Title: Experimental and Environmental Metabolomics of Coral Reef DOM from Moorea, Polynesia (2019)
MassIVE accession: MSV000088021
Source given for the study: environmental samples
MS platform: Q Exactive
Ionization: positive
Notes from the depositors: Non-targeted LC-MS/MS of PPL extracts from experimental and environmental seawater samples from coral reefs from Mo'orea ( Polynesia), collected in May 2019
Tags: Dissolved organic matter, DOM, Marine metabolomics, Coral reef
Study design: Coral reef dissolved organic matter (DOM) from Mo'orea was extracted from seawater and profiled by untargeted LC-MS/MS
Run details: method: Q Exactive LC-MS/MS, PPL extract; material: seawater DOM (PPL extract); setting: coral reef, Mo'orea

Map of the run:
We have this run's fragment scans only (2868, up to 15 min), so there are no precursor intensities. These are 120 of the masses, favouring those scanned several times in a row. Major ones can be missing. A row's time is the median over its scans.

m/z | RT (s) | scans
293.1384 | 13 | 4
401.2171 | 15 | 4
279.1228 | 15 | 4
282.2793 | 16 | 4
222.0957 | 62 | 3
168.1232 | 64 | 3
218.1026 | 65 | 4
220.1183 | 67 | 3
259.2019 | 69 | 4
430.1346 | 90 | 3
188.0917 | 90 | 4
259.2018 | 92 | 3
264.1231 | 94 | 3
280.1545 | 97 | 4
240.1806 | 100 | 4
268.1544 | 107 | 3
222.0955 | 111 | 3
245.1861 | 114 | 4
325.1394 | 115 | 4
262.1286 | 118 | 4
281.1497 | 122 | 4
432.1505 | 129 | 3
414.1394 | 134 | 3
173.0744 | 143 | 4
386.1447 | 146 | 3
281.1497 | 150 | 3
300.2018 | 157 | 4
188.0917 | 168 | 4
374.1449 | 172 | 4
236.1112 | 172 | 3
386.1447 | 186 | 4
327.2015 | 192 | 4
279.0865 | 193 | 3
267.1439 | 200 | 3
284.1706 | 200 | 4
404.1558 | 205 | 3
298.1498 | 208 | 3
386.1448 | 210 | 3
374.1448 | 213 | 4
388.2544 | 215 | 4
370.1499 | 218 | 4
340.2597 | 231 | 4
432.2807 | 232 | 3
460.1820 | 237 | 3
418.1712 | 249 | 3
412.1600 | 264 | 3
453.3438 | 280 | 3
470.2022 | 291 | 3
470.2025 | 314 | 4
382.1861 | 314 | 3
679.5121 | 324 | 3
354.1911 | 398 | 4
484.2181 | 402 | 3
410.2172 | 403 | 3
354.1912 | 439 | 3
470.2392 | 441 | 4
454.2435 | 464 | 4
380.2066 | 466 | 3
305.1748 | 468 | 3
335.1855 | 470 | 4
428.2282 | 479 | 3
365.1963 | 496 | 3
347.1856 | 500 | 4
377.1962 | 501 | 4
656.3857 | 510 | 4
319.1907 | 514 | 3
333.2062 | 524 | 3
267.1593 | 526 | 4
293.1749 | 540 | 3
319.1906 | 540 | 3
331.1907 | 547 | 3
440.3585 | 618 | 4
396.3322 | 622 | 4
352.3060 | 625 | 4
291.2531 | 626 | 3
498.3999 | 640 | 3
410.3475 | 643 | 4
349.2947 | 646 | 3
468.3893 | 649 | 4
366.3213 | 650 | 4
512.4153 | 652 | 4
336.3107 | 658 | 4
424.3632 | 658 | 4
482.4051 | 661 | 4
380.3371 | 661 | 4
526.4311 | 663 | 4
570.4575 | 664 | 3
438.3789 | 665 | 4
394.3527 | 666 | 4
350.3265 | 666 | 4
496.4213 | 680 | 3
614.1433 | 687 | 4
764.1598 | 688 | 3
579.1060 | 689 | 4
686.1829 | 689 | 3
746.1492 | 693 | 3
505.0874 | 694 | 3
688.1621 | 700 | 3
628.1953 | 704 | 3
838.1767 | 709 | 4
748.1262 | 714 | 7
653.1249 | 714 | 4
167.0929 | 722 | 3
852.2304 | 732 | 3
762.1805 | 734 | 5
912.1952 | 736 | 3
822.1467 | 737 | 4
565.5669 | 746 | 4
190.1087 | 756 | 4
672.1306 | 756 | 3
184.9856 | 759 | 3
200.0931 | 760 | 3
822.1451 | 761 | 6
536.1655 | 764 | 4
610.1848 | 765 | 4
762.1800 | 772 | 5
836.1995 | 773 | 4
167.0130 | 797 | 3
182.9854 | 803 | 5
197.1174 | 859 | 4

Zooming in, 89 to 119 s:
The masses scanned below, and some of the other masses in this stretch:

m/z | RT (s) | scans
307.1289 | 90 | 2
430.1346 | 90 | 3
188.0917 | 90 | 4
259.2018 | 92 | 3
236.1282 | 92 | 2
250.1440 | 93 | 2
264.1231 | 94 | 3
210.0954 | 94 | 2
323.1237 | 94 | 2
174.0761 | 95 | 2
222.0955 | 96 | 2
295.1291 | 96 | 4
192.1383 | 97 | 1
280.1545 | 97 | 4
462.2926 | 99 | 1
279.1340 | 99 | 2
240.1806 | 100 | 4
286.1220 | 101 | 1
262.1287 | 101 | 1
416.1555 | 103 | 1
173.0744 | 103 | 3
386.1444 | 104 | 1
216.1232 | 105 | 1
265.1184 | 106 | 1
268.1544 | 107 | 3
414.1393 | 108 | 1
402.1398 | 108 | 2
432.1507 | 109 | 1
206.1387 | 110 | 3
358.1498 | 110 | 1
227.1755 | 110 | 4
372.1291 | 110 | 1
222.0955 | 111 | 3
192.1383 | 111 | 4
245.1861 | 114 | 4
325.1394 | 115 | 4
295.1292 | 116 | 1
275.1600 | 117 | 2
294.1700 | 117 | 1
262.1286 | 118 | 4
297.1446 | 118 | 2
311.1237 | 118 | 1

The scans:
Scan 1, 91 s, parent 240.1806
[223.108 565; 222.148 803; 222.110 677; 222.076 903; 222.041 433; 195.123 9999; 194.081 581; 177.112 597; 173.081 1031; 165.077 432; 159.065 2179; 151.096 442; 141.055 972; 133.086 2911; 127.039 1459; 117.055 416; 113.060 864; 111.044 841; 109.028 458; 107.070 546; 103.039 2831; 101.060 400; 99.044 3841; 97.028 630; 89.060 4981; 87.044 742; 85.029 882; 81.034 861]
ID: Ion C10H26NO5+, likely [M+NH4]+ of C10H22O5; structure open.
Fragment ions:
- 81.034 C5H5O+
- 85.029 C4H5O2+
- 87.044 C4H7O2+
- 89.060 C4H9O2+
- 97.028 C5H5O2+
- 99.044 C5H7O2+
- 101.060 C5H9O2+
- 103.039 C4H7O3+
- 107.070 C4H11O3+
- 111.044 C6H7O2+
- 113.060 C6H9O2+
- 117.055 C5H9O3+
- 151.096 C6H15O4+ (C4H11NO lost)
- 177.112 C8H17O4+
- 195.123 C8H19O5+ (C2H7N lost)

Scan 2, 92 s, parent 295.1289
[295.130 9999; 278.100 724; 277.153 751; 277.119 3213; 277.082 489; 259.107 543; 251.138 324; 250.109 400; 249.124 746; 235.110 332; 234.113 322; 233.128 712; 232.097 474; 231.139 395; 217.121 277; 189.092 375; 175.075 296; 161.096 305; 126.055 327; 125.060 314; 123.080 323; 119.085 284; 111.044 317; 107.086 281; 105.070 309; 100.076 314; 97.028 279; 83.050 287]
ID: Ion formula C14H19N2O5+; adduct and structure open.
Fragment ions:
- 83.050 C5H7O+
- 97.028 C5H5O2+
- 100.076 C5H10NO+
- 105.070 C8H9+
- 107.086 C8H11+
- 111.044 C6H7O2+
- 119.085 C9H11+
- 123.080 C8H11O+
- 125.060 C7H9O2+
- 126.055 C6H8NO2+
- 161.096 C11H13O+
- 175.075 C11H11O2+
- 189.092 C12H13O2+
- 232.097 C13H14NO3+ (CH5NO2 lost)
- 233.128 C13H17N2O2+ (CH2O3 lost)
- 234.113 C13H16NO3+ (CH3NO2 lost)
- 249.124 C13H17N2O3+ (CH2O2 lost)
- 277.119 C14H17N2O4+ (H2O lost)
- 295.130 C14H19N2O5+ (precursor)

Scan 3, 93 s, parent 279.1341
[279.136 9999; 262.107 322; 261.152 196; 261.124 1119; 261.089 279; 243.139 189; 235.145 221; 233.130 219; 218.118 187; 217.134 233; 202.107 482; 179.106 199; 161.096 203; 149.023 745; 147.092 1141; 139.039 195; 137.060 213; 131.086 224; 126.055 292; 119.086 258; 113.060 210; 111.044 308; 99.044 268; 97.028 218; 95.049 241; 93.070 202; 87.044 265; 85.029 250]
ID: Tentative composition C14H19N2O4+.
Ranked candidates for C14H18N2O4 [M+H]+:
- alpha-ribazole, Cc1cc2ncn(C3OC(CO)C(O)C3O)c2cc1C, p=0.09
- Cc1cccc2nc(C)n(C3OC(CO)C(O)C3O)c12, p=0.07
- 2-(5,6-dimethylbenzimidazol-1-yl)oxane-3,4,5-triol, Cc1cc2ncn(C3OCC(O)C(O)C3O)c2cc1C, p=0.03
- other, p=0.81
Fragment ions:
- 85.029 C4H5O2+
- 87.044 C4H7O2+
- 93.070 C7H9+
- 95.049 C6H7O+
- 97.028 C5H5O2+
- 99.044 C5H7O2+
- 111.044 C6H7O2+
- 113.060 C6H9O2+
- 119.086 C9H11+
- 126.055 C6H8NO2+
- 131.086 C10H11+
- 137.060 C8H9O2+
- 139.039 C7H7O3+
- 147.092 C9H11N2+
- 149.023 C8H5O3+
- 161.096 C11H13O+
- 179.106 C11H15O2+
- 202.107 C9H16NO4+ (C5H3N lost)
- 217.134 C13H17N2O+ (CH2O3 lost)
- 218.118 C13H16NO2+ (CH3NO2 lost)
- 235.145 C13H19N2O2+ (CO2 lost)
- 261.124 C14H17N2O3+ (H2O lost)
- 262.107 C14H16NO4+ (NH3 lost)
- 279.136 C14H19N2O4+ (precursor)

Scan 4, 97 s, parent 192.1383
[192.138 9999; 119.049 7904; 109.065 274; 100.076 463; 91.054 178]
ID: Ion formula C12H18NO+; adduct and structure open. Likely class: Benzene and substituted derivatives.
Fragment ions:
- 100.076 C5H10NO+ (C7H8 lost)
- 119.049 C8H7O+ (C4H11N lost)
- 192.138 C12H18NO+ (precursor)

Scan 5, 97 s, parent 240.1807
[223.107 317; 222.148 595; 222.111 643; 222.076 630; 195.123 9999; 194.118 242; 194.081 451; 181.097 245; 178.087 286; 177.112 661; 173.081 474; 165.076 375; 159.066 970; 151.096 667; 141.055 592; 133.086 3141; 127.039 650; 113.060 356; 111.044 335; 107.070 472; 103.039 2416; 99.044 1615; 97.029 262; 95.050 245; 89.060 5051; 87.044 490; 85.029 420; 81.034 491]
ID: Ion C10H26NO5+, likely [M+NH4]+ of C10H22O5; structure open. Likely class: Organooxygen compounds.
Ranked candidates for C10H22O5 [M+NH4]+:
- 3,6,9,12-Tetraoxatetradecan-1-ol, CCOCCOCCOCCOCCO, p=0.43
- other, p=0.57
Fragment ions:
- 81.034 C5H5O+
- 85.029 C4H5O2+
- 87.044 C4H7O2+
- 89.060 C4H9O2+
- 99.044 C5H7O2+
- 103.039 C4H7O3+
- 107.070 C4H11O3+
- 151.096 C6H15O4+ (C4H11NO lost)
- 177.112 C8H17O4+
- 195.123 C8H19O5+ (C2H7N lost)

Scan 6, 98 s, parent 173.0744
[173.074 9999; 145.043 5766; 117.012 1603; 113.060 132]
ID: Ion C7H13N2OS+, likely [M+H]+ of C7H12N2OS; structure open.
Fragment ions:
- 117.012 C3H5N2OS+ (C4H8 lost)
- 145.043 C5H9N2OS+ (C2H4 lost)
- 173.074 C7H13N2OS+ (precursor)

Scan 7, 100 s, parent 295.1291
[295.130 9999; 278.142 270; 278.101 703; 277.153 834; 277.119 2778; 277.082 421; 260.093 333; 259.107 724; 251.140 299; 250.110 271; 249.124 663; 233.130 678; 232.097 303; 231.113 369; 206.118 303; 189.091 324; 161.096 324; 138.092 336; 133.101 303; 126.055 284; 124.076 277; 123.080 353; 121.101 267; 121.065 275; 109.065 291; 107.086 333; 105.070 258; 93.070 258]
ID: Ion formula C14H19N2O5+; adduct and structure open.
Fragment ions:
- 93.070 C7H9+
- 105.070 C8H9+
- 107.086 C8H11+
- 109.065 C7H9O+
- 121.065 C8H9O+
- 121.101 C9H13+
- 123.080 C8H11O+
- 124.076 C7H10NO+
- 126.055 C6H8NO2+
- 133.101 C10H13+
- 138.092 C8H12NO+
- 161.096 C11H13O+
- 189.091 C12H13O2+
- 206.118 C12H16NO2+ (C2H3NO3 lost)
- 231.113 C13H15N2O2+ (CH2O2 + H2O lost)
- 232.097 C13H14NO3+ (CH5NO2 lost)
- 249.124 C13H17N2O3+ (CH2O2 lost)
- 259.107 C14H15N2O3+ (2 H2O lost)
- 260.093 C14H14NO4+ (H2O + NH3 lost)
- 277.119 C14H17N2O4+ (H2O lost)
- 295.130 C14H19N2O5+ (precursor)

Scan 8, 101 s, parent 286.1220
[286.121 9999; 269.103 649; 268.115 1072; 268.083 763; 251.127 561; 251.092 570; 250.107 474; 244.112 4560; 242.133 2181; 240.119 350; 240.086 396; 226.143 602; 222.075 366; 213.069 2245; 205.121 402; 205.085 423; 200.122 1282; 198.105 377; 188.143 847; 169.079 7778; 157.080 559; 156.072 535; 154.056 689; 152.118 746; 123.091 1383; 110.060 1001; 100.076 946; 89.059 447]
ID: Ion C12H20N3O3S+, likely [M+H]+ of C12H19N3O3S; structure open.
Ranked candidates for C12H19N3O3S [M+H]+:
- CSc1c(CC(C(=O)[O-])N(C)C(C)=O)[n+](C)cn1C (in silico), p=0.20
- other, p=0.80
Fragment ions:
- 100.076 C5H10NO+
- 110.060 C6H8NO+
- 123.091 C7H11N2+
- 152.118 C8H14N3+
- 157.080 C7H13N2S+
- 169.079 C8H13N2S+
- 198.105 C9H16N3S+ (C3H4O3 lost)
- 200.122 C9H18N3S+ (C3H2O3 lost)
- 213.069 C9H13N2O2S+ (C3H7NO lost)
- 226.143 C12H20NO3+ (N2S lost)
- 242.133 C11H20N3OS+ (CO2 lost)
- 244.112 C10H18N3O2S+ (C2H2O lost)
- 286.121 C12H20N3O3S+ (precursor)

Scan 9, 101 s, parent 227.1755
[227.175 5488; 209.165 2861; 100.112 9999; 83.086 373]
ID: Ion formula C12H23N2O2+; adduct and structure open.
Fragment ions:
- 100.112 C6H14N+
- 209.165 C12H21N2O+ (H2O lost)
- 227.175 C12H23N2O2+ (precursor)

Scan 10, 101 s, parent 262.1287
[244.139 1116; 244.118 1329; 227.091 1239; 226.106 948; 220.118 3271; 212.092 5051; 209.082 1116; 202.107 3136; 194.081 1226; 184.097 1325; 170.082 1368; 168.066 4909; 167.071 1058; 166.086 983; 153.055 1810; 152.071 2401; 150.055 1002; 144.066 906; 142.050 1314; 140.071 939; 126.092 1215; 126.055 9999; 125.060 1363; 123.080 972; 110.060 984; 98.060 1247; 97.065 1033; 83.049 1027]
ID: Ion formula C11H20NO6+; adduct and structure open.
Fragment ions:
- 83.049 C5H7O+
- 97.065 C6H9O+
- 98.060 C5H8NO+
- 110.060 C6H8NO+
- 123.080 C8H11O+
- 125.060 C7H9O2+
- 126.055 C6H8NO2+
- 126.092 C7H12NO+
- 140.071 C7H10NO2+
- 142.050 C6H8NO3+
- 144.066 C6H10NO3+
- 150.055 C8H8NO2+
- 152.071 C8H10NO2+
- 153.055 C8H9O3+
- 166.086 C9H12NO2+
- 167.071 C9H11O3+
- 168.066 C8H10NO3+
- 170.082 C8H12NO3+ (C3H8O3 lost)
- 184.097 C9H14NO3+ (C2H6O3 lost)
- 194.081 C10H12NO3+
- 202.107 C9H16NO4+ (C2H4O2 lost)
- 209.082 C11H13O4+ (2 H2O + NH3 lost)
- 212.092 C10H14NO4+
- 220.118 C9H18NO5+ (C2H2O lost)
- 227.091 C11H15O5+ (H2O + NH3 lost)
- 244.118 C11H18NO5+ (H2O lost)

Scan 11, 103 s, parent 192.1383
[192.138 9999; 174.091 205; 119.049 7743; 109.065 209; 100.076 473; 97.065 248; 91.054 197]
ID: Ion formula C12H18NO+; adduct and structure open. Likely class: Benzene and substituted derivatives.
Fragment ions:
- 100.076 C5H10NO+ (C7H8 lost)
- 119.049 C8H7O+ (C4H11N lost)
- 192.138 C12H18NO+ (precursor)

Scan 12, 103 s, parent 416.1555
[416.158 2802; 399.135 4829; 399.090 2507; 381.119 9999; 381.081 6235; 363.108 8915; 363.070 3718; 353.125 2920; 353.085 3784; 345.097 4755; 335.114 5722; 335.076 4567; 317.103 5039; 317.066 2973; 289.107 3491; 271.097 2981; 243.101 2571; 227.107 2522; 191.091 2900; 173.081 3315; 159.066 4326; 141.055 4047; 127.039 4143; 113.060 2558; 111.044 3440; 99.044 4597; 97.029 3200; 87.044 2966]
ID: Ion formula C18H26NO10+; adduct and structure open.
Fragment ions:
- 87.044 C4H7O2+
- 97.029 C5H5O2+
- 99.044 C5H7O2+
- 111.044 C6H7O2+
- 113.060 C6H9O2+
- 127.039 C6H7O3+
- 141.055 C7H9O3+
- 159.066 C7H11O4+
- 173.081 C8H13O4+
- 191.091 C8H15O5+
- 227.107 C15H15O2+
- 271.097 C16H15O4+
- 289.107 C16H17O5+
- 317.066 C16H13O7+
- 317.103 C17H17O6+
- 335.076 C16H15O8+
- 335.114 C17H19O7+
- 345.097 C18H17O7+
- 363.108 C18H19O8+ (2 H2O + NH3 lost)
- 381.119 C18H21O9+ (H2O + NH3 lost)
- 416.158 C18H26NO10+ (precursor)

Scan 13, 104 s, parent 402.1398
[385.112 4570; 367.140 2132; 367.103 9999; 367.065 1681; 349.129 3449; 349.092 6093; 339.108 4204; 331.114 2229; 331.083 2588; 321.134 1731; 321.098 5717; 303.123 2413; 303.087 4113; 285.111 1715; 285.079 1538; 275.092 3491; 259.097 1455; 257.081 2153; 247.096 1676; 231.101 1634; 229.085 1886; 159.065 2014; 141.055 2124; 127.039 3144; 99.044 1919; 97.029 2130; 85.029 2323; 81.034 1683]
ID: Ion formula C17H24NO10+; adduct and structure open.
Fragment ions:
- 81.034 C5H5O+
- 85.029 C4H5O2+
- 97.029 C5H5O2+
- 99.044 C5H7O2+
- 127.039 C6H7O3+
- 141.055 C7H9O3+
- 159.065 C7H11O4+
- 229.085 C14H13O3+
- 231.101 C14H15O3+
- 247.096 C14H15O4+
- 257.081 C15H13O4+
- 259.097 C15H15O4+
- 275.092 C15H15O5+
- 303.087 C16H15O6+
- 321.098 C16H17O7+
- 339.108 C16H19O8+ (CH5NO2 lost)
- 349.092 C17H17O8+ (2 H2O + NH3 lost)
- 367.103 C17H19O9+ (H2O + NH3 lost)
- 385.112 C17H21O10+ (NH3 lost)

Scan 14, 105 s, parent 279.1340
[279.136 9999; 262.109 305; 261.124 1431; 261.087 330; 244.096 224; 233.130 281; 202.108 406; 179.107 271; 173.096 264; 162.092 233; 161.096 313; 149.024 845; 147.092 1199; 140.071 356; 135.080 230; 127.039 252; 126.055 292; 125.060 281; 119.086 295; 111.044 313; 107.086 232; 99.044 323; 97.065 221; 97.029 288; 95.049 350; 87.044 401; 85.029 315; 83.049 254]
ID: Ion formula C14H19N2O4+; adduct and structure open.
Fragment ions:
- 83.049 C5H7O+
- 85.029 C4H5O2+
- 87.044 C4H7O2+
- 95.049 C6H7O+
- 97.029 C5H5O2+
- 97.065 C6H9O+
- 99.044 C5H7O2+
- 107.086 C8H11+
- 111.044 C6H7O2+
- 119.086 C9H11+
- 125.060 C7H9O2+
- 126.055 C6H8NO2+
- 127.039 C6H7O3+
- 135.080 C9H11O+
- 140.071 C7H10NO2+
- 147.092 C9H11N2+
- 149.024 C8H5O3+
- 161.096 C11H13O+
- 162.092 C10H12NO+
- 173.096 C12H13O+
- 179.107 C11H15O2+
- 202.108 C9H16NO4+ (C5H3N lost)
- 233.130 C13H17N2O2+ (CH2O2 lost)
- 244.096 C14H14NO3+ (H2O + NH3 lost)
- 261.124 C14H17N2O3+ (H2O lost)
- 262.109 C14H16NO4+ (NH3 lost)
- 279.136 C14H19N2O4+ (precursor)

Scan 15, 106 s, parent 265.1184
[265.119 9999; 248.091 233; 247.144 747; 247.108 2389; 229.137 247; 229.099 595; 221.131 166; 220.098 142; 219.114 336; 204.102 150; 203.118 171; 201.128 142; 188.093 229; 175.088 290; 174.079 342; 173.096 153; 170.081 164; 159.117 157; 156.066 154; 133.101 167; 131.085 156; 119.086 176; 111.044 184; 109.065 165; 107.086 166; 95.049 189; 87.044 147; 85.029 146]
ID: Ion formula C13H17N2O4+; adduct and structure open.
Fragment ions:
- 85.029 C4H5O2+
- 87.044 C4H7O2+
- 95.049 C6H7O+
- 107.086 C8H11+
- 109.065 C7H9O+
- 111.044 C6H7O2+
- 119.086 C9H11+
- 131.085 C10H11+
- 133.101 C10H13+
- 156.066 C7H10NO3+
- 159.117 C12H15+
- 170.081 C8H12NO3+ (C5H5NO lost)
- 173.096 C12H13O+ (CH4N2O3 lost)
- 174.079 C10H10N2O+•
- 175.088 C10H11N2O+ (C3H6O3 lost)
- 188.093 C8H14NO4+ (C5H3N lost)
- 203.118 C12H15N2O+ (CH2O3 lost)
- 204.102 C12H14NO2+ (CH3NO2 lost)
- 219.114 C12H15N2O2+ (CH2O2 lost)
- 220.098 C12H14NO3+ (CH3NO lost)
- 247.108 C13H15N2O3+ (H2O lost)
- 248.091 C13H14NO4+ (NH3 lost)
- 265.119 C13H17N2O4+ (precursor)

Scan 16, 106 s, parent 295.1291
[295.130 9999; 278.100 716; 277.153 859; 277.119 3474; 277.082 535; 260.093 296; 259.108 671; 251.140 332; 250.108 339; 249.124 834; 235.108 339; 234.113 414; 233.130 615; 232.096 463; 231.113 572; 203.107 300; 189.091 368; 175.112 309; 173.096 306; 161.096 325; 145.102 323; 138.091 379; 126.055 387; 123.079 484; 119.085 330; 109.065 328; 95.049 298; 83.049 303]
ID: Ion formula C14H19N2O5+; adduct and structure open.
Fragment ions:
- 83.049 C5H7O+
- 95.049 C6H7O+
- 109.065 C7H9O+
- 119.085 C9H11+
- 126.055 C6H8NO2+
- 138.091 C8H12NO+
- 145.102 C11H13+
- 161.096 C11H13O+
- 173.096 C12H13O+
- 175.112 C12H15O+
- 189.091 C12H13O2+
- 203.107 C13H15O2+ (CH4N2O3 lost)
- 231.113 C13H15N2O2+ (CH2O2 + H2O lost)
- 232.096 C13H14NO3+ (CH5NO2 lost)
- 234.113 C13H16NO3+ (CH3NO2 lost)
- 235.108 C12H15N2O3+ (C2H4O2 lost)
- 249.124 C13H17N2O3+ (CH2O2 lost)
- 250.108 C13H16NO4+ (CH3NO lost)
- 251.140 C13H19N2O3+ (CO2 lost)
- 259.108 C14H15N2O3+ (2 H2O lost)
- 260.093 C14H14NO4+ (H2O + NH3 lost)
- 277.119 C14H17N2O4+ (H2O lost)
- 295.130 C14H19N2O5+ (precursor)

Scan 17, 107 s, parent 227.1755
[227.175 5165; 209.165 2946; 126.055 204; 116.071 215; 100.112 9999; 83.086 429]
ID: Ion formula C12H23N2O2+; adduct and structure open.
Fragment ions:
- 83.086 C6H11+
- 100.112 C6H14N+
- 209.165 C12H21N2O+ (H2O lost)
- 227.175 C12H23N2O2+ (precursor)

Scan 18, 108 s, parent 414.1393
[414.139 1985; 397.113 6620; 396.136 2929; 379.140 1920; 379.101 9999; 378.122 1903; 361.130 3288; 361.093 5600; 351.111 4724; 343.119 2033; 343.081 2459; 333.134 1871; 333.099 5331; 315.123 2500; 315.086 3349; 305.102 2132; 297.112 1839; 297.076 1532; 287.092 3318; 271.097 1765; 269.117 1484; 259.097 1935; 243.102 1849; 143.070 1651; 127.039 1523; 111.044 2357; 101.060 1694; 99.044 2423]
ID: Ion C18H24NO10+, likely [M+NH4]+ of C18H20O10; structure open.
Fragment ions:
- 99.044 C5H7O2+
- 101.060 C5H9O2+
- 111.044 C6H7O2+
- 127.039 C6H7O3+
- 143.070 C7H11O3+
- 243.102 C15H15O3+
- 259.097 C15H15O4+
- 269.117 C17H17O3+
- 271.097 C16H15O4+
- 287.092 C16H15O5+
- 297.076 C17H13O5+
- 305.102 C16H17O6+
- 315.086 C17H15O6+
- 333.099 C17H17O7+
- 343.081 C18H15O7+
- 361.093 C18H17O8+ (2 H2O + NH3 lost)
- 379.101 C18H19O9+ (H2O + NH3 lost)
- 397.113 C18H21O10+ (NH3 lost)
- 414.139 C18H24NO10+ (precursor)

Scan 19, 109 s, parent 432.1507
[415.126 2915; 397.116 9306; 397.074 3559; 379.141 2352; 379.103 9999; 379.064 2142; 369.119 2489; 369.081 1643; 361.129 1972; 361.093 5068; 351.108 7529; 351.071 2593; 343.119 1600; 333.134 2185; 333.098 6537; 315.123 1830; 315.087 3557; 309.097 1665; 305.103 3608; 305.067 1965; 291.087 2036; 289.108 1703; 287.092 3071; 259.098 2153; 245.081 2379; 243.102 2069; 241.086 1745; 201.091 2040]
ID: Ion C18H26NO11+, likely [M+NH4]+ of C18H22O11; structure open.
Fragment ions:
- 201.091 C13H13O2+
- 241.086 C15H13O3+
- 243.102 C15H15O3+
- 259.098 C15H15O4+
- 287.092 C16H15O5+
- 289.108 C16H17O5+
- 291.087 C15H15O6+
- 305.067 C15H13O7+
- 305.103 C16H17O6+
- 309.097 C15H17O7+
- 315.087 C17H15O6+
- 333.098 C17H17O7+
- 351.071 C16H15O9+
- 351.108 C17H19O8+
- 361.093 C18H17O8+
- 369.081 C16H17O10+
- 369.119 C17H21O9+ (CH5NO2 lost)
- 379.103 C18H19O9+ (2 H2O + NH3 lost)

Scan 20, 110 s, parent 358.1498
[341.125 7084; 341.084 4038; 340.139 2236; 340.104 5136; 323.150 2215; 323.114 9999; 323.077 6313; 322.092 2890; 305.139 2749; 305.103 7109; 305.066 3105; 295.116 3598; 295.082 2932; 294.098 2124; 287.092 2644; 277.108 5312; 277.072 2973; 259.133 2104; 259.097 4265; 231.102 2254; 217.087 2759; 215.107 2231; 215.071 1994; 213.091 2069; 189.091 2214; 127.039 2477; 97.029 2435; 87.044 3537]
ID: Ion formula C16H24NO8+; adduct and structure open.
Fragment ions:
- 87.044 C4H7O2+
- 97.029 C5H5O2+
- 127.039 C6H7O3+
- 189.091 C12H13O2+
- 213.091 C14H13O2+
- 215.071 C13H11O3+
- 215.107 C14H15O2+
- 217.087 C13H13O3+
- 231.102 C14H15O3+
- 259.097 C15H15O4+
- 277.072 C14H13O6+
- 277.108 C15H17O5+
- 287.092 C16H15O5+
- 294.098 C14H16NO6+
- 295.082 C14H15O7+
- 305.103 C16H17O6+ (2 H2O + NH3 lost)
- 323.114 C16H19O7+ (H2O + NH3 lost)
- 340.139 C16H22NO7+ (H2O lost)

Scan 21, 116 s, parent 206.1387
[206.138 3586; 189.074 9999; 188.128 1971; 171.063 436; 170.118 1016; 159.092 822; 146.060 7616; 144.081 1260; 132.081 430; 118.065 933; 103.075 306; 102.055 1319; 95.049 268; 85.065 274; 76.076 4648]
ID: Ion formula C9H20NO4+; adduct and structure open. Some main peaks are unassigned, so the spectrum may be mixed.

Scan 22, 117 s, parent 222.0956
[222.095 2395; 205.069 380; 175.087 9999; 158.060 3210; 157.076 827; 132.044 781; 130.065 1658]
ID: [M+H]+ of C11H12N2O3; best candidate, uncertain: Oxindolylalanine, NC(CC1C(=O)Nc2ccccc21)C(=O)O. What was isolated is the M+1 isotope of that ion.

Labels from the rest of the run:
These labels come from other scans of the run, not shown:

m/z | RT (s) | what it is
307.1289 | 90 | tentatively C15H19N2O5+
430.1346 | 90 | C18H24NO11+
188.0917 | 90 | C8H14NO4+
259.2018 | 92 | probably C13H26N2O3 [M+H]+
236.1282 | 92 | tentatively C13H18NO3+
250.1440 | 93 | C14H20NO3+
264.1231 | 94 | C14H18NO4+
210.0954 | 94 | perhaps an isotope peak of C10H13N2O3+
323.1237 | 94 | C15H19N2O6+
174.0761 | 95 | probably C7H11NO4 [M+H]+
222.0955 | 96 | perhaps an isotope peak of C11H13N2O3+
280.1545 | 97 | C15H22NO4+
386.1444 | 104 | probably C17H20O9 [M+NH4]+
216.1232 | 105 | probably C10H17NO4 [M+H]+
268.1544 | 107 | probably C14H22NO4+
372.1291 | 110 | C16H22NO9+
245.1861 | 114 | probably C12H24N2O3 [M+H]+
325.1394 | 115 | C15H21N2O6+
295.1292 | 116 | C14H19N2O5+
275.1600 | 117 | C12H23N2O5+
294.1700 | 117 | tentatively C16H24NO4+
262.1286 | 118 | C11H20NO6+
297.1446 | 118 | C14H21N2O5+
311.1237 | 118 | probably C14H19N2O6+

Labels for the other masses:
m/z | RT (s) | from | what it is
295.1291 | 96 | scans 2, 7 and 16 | C14H19N2O5+
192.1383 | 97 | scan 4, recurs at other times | C12H18NO+ (perhaps background, or a peak's tail)
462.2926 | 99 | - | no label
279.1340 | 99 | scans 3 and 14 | tentatively C14H19N2O4+
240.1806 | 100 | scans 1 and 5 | probably C10H22O5 [M+NH4]+
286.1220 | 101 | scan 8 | probably C12H19N3O3S [M+H]+
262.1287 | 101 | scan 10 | C11H20NO6+
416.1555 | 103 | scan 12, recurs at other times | C18H26NO10+ (perhaps background, or a peak's tail)
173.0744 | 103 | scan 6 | probably C7H12N2OS [M+H]+
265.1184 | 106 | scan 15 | C13H17N2O4+
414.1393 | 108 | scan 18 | probably C18H20O10 [M+NH4]+
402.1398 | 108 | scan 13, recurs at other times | C17H24NO10+ (perhaps background, or a peak's tail)
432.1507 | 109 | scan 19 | probably C18H22O11 [M+NH4]+
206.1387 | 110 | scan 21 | probably C9H20NO4+ (the spectrum may be mixed)
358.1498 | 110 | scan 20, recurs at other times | C16H24NO8+ (perhaps background, or a peak's tail)
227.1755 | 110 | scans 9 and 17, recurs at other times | C12H23N2O2+ (perhaps background, or a peak's tail)
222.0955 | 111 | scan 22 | perhaps an isotope peak of C11H13N2O3+
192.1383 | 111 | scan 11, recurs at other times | C12H18NO+ (perhaps background, or a peak's tail)